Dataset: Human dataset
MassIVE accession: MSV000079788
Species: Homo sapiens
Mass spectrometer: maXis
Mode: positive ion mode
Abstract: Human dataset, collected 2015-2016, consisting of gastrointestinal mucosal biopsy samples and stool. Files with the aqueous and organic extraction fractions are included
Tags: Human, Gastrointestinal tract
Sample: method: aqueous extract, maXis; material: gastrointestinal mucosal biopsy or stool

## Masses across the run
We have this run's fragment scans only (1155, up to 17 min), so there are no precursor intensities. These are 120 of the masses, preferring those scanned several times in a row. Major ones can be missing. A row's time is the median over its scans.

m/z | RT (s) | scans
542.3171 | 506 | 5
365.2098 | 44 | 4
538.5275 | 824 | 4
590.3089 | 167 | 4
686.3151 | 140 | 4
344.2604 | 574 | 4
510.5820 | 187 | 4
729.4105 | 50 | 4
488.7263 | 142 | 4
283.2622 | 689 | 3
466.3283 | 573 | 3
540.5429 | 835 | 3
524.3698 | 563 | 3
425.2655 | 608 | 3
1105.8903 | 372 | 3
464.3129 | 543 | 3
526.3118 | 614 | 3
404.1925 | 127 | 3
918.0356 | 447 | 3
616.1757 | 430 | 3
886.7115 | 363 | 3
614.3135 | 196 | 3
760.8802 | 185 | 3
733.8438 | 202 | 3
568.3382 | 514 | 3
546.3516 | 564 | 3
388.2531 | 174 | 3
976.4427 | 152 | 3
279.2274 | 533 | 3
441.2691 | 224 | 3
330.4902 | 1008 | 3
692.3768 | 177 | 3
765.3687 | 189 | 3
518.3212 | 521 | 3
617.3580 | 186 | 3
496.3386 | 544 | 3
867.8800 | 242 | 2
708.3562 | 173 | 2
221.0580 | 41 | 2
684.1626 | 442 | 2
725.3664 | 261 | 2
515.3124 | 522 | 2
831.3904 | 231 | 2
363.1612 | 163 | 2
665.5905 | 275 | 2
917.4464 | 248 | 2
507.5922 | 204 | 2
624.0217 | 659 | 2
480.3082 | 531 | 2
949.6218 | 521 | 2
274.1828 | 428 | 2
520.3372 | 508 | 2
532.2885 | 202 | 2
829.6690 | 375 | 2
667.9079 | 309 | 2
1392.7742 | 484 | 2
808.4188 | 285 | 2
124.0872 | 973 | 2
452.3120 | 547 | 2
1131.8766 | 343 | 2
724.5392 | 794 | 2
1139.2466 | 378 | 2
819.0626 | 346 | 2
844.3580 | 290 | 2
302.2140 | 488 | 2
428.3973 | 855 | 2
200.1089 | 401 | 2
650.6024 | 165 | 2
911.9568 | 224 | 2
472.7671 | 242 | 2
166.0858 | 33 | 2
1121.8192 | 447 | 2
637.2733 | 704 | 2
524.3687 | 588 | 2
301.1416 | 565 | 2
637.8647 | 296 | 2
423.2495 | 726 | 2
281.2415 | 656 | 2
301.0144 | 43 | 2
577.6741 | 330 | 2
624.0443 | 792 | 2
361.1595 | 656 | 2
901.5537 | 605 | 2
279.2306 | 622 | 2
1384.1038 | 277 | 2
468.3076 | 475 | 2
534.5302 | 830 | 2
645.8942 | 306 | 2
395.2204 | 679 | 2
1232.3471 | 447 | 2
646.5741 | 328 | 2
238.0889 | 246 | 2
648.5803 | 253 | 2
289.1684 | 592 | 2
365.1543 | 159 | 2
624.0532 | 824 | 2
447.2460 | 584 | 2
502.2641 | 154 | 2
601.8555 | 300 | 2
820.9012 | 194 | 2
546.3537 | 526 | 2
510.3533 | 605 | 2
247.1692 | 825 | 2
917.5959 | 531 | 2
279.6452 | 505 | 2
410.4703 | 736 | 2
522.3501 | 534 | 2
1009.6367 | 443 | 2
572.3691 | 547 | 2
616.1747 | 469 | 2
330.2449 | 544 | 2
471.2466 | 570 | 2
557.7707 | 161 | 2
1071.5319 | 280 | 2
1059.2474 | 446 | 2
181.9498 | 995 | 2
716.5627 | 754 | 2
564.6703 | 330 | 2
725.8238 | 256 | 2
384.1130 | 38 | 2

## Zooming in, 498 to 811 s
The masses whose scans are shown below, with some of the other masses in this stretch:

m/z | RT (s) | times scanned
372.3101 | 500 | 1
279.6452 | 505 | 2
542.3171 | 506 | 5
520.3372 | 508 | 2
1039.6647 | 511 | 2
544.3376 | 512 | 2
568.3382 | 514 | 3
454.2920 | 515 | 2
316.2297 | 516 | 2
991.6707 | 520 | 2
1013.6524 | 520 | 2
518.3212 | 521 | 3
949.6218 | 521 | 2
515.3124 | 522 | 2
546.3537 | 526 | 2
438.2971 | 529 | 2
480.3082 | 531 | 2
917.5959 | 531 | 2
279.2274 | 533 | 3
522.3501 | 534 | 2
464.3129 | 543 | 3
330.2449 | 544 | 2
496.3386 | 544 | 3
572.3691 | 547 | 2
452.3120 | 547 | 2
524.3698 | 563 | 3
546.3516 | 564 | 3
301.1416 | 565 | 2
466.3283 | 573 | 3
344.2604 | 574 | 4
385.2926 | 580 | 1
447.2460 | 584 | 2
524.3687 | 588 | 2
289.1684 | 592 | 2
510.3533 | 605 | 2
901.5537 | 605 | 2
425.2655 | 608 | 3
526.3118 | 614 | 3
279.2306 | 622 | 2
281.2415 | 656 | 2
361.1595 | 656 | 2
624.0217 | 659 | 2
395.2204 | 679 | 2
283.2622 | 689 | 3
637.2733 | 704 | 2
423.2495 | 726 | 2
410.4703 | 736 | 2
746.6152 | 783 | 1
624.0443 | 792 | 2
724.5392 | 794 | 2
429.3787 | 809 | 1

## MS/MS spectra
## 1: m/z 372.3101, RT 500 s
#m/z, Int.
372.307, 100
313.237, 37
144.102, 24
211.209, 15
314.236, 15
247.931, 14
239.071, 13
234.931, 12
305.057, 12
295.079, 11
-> Ion formula probably C21H42NO4+. Some main peaks are unassigned, so the spectrum may be mixed.

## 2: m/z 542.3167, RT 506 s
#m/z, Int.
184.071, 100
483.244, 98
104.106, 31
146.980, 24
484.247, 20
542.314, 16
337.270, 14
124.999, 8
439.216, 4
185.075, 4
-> Ion formula probably C26H50NNaO7P+. Class: Glycerophospholipids.
Peaks: 104.106 C5H14NO+; 146.980 C2H5NaO4P+; 439.216 C21H37NaO6P+; 483.244 C23H41NaO7P+ loss of C3H9N; 542.314 precursor

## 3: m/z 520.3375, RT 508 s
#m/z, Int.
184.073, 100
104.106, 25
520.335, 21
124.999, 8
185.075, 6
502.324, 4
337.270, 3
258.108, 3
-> [M+H]+ of LPC 18:2, C26H50NO7P (rule-based lipid annotation).
Peaks: 104.106 C5H14NO+; 124.999 C2H6O4P+; 184.073 C5H15NO4P+; 520.335 precursor

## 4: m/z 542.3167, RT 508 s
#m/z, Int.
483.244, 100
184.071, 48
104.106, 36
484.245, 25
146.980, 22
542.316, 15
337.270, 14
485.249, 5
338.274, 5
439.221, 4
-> Comes out with scan 3, and the two masses fit one molecule, C26H50NO7P, as [M+H]+ there and [M+Na]+ here. That would make the ion C26H50NNaO7P+.
Peaks: 104.106 C5H14NO+; 146.980 C2H5NaO4P+; 439.221 C21H37NaO6P+; 483.244 C23H41NaO7P+ loss of C3H9N; 542.316 precursor

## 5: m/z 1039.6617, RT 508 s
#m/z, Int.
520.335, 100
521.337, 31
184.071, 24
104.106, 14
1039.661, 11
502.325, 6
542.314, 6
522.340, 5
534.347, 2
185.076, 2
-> Comes out with scan 3, and the two masses fit one molecule, C26H50NO7P, as [M+H]+ there and [2M+H]+ here. That would make the ion C52H101N2O14P2+.

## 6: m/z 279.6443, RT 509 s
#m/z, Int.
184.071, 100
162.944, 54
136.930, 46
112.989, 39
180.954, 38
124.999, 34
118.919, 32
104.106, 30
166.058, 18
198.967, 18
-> Unassigned.

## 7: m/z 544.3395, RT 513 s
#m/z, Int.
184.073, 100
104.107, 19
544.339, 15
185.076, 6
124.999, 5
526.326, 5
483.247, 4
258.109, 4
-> [M+H]+ of LPC 20:4, C28H50NO7P (rule-based lipid annotation).
Peaks: 104.107 C5H14NO+; 124.999 C2H6O4P+; 184.073 C5H15NO4P+; 526.326 C28H49NO6P+ loss of H2O; 544.339 precursor

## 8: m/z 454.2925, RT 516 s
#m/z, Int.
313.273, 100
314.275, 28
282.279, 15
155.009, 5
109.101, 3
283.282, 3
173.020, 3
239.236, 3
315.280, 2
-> Level 3: LPE 16:0 | C21H44NO7P | [M+H]+. The spectrum gives chain length, not branching or attachment site.
Peaks: 155.009 C3H8O5P+; 282.279 C18H36NO+; 313.273 C19H37O3+

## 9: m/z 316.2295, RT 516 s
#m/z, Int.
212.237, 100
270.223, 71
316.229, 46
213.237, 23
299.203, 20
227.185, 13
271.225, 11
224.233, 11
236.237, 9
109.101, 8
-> Tentatively 2-tridecyl-1,3-thiazolidine-4-carboxylic acid, CCCCCCCCCCCCCC1NC(C(=O)O)CS1 or a related isomer (C17H33NO2S, [M+H]+). Class: Carboxylic acids and derivatives.
Peaks: 109.101 C8H13+; 212.237 C14H30N+; 236.237 C16H30N+ loss of CH4O2S; 270.223 C16H32NS+ loss of CH2O2; 299.203 C17H31O2S+ loss of NH3; 316.229 precursor

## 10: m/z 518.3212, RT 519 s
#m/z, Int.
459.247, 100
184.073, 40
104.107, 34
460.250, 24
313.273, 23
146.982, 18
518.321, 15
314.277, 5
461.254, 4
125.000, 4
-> The ion is C24H50NNaO7P+. Class: Glycerophospholipids.
Peaks: 104.107 C5H14NO+; 146.982 C2H5NaO4P+; 313.273 C19H37O3+; 459.247 C21H41NaO7P+ loss of C3H9N; 518.321 precursor

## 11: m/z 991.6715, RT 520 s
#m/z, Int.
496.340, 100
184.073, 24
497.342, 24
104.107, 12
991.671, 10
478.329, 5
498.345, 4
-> The ion is C48H101N2O14P2+. Class: Glycerophospholipids.
Peaks: 104.107 C5H14NO+; 991.671 precursor

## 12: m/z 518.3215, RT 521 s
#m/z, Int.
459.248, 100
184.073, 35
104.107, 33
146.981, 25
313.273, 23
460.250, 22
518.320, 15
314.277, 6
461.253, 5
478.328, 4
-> The ion is C24H50NNaO7P+. Class: Glycerophospholipids.
Peaks: 104.107 C5H14NO+; 146.981 C2H5NaO4P+; 313.273 C19H37O3+; 459.248 C21H41NaO7P+ loss of C3H9N; 518.320 precursor

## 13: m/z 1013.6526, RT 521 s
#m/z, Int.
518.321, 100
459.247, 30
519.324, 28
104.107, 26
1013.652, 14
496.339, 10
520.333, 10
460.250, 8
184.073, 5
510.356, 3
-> The ion is C48H100N2NaO14P2+. Class: Glycerophospholipids.
Peaks: 104.107 C5H14NO+; 1013.652 precursor

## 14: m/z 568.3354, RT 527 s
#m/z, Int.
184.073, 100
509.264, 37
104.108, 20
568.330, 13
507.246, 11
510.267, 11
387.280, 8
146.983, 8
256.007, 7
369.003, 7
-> The ion is C28H52NNaO7P+. Class: Glycerophospholipids. Another ion of the same compound would help confirm this.
Peaks: 104.108 C5H14NO+; 146.983 C4H4O4P+; 509.264 C25H43NaO7P+ loss of C3H9N; 568.330 precursor

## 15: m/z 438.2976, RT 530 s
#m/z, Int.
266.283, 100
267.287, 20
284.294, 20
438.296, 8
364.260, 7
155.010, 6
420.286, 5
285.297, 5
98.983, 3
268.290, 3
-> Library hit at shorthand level: LPE O-16:1 | C21H44NO6P | [M+H]+. Belongs to ether lysophosphatidylethanolamine.
Peaks: 98.983 H4O4P+; 155.010 C3H8O5P+; 266.283 C18H36N+; 284.294 C18H38NO+; 364.260 C18H39NO4P+ loss of C3H6O2; 420.286 C21H43NO5P+ loss of H2O; 438.296 precursor

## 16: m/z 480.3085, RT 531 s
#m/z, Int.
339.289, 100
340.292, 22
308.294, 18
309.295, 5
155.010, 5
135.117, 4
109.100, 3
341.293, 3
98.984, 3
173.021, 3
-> [M+H]+ of LPE 18:1, C23H46NO7P (rule-based lipid annotation).
Peaks: 155.010 C3H8O5P+; 308.294 C20H38NO+; 339.289 C21H39O3+

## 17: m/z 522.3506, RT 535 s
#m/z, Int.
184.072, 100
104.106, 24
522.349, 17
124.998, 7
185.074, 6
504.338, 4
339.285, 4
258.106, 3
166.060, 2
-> C26H52NO7P, seen as [M+H]+: LPC 18:1. The chain is known only by its carbons and double bonds. Compound class: lysophosphatidylcholine.
Peaks: 104.106 C5H14NO+; 124.998 C2H6O4P+; 184.072 C5H15NO4P+; 522.349 precursor

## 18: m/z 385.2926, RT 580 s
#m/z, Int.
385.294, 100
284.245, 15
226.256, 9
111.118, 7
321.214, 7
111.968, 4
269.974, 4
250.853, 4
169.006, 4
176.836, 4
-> Fragments with one fitting formula: 111.118 C8H15+.

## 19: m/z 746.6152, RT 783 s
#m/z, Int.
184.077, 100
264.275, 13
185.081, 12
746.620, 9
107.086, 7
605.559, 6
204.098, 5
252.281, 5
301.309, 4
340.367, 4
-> Ion formula probably C41H85N3O6P+. This scan alone may not settle the call.

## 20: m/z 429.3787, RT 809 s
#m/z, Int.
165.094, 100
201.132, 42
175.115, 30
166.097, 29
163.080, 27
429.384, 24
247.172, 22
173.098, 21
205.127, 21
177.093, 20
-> Unassigned.

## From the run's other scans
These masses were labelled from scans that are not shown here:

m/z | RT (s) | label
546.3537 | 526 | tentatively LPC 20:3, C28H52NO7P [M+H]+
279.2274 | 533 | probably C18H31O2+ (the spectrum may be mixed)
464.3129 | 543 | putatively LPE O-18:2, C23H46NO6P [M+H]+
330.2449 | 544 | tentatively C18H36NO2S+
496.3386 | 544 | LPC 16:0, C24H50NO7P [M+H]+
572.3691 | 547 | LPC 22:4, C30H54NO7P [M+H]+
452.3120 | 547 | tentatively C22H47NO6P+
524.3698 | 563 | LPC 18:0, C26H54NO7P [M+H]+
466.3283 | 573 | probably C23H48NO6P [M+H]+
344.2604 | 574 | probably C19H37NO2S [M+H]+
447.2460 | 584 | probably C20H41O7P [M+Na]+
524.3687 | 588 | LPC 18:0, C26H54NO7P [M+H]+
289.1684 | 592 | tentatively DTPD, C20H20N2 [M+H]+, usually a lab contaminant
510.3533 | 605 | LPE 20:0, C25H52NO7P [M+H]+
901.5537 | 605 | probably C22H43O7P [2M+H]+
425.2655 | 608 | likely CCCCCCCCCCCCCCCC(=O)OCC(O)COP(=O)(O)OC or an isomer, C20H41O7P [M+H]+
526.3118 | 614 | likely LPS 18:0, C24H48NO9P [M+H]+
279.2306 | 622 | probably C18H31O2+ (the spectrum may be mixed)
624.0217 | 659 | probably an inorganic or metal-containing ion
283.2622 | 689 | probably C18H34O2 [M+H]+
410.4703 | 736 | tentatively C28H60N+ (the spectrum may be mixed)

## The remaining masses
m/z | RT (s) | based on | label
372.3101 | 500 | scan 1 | tentatively C21H42NO4+ (the spectrum may be mixed)
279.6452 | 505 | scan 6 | unknown
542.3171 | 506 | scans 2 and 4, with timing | probably [M+Na]+ of the molecule that gives 520.3372 (LPC 18:2)
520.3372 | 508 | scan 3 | LPC 18:2, C26H50NO7P [M+H]+
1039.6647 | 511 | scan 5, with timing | probably [2M+H]+ of the molecule that gives 520.3372 (LPC 18:2)
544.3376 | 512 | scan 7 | LPC 20:4, C28H50NO7P [M+H]+
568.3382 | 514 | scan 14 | probably C28H52NNaO7P+
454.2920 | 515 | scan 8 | LPE 16:0, C21H44NO7P [M+H]+
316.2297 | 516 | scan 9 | tentatively 2-tridecyl-1,3-thiazolidine-4-carboxylic acid or an isomer, C17H33NO2S [M+H]+
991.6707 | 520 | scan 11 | C48H101N2O14P2+
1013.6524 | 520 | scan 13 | C48H100N2NaO14P2+
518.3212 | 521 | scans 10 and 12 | C24H50NNaO7P+
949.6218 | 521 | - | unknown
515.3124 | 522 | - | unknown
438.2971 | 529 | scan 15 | putatively LPE O-16:1, C21H44NO6P [M+H]+
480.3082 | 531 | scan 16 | LPE 18:1, C23H46NO7P [M+H]+
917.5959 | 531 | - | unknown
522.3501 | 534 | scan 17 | putatively LPC 18:1, C26H52NO7P [M+H]+
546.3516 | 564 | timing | probably [M+Na]+ of the molecule that gives 524.3698 (LPC 18:0)
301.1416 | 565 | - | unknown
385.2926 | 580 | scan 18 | unknown
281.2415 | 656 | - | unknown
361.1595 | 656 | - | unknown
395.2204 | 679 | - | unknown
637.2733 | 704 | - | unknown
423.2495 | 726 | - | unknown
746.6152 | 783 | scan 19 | tentatively C41H85N3O6P+
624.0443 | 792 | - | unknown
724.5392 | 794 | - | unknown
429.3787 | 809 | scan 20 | unknown

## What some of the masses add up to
- At 508 s, 3 masses probably come from one molecule, LPC 18:2 (C26H50NO7P): 520.3372 [M+H]+, 542.3171 [M+Na]+ and 1039.6647 [2M+H]+.
- At 563 s, 2 masses probably come from one molecule, LPC 18:0 (C26H54NO7P): 524.3698 [M+H]+ and 546.3516 [M+Na]+.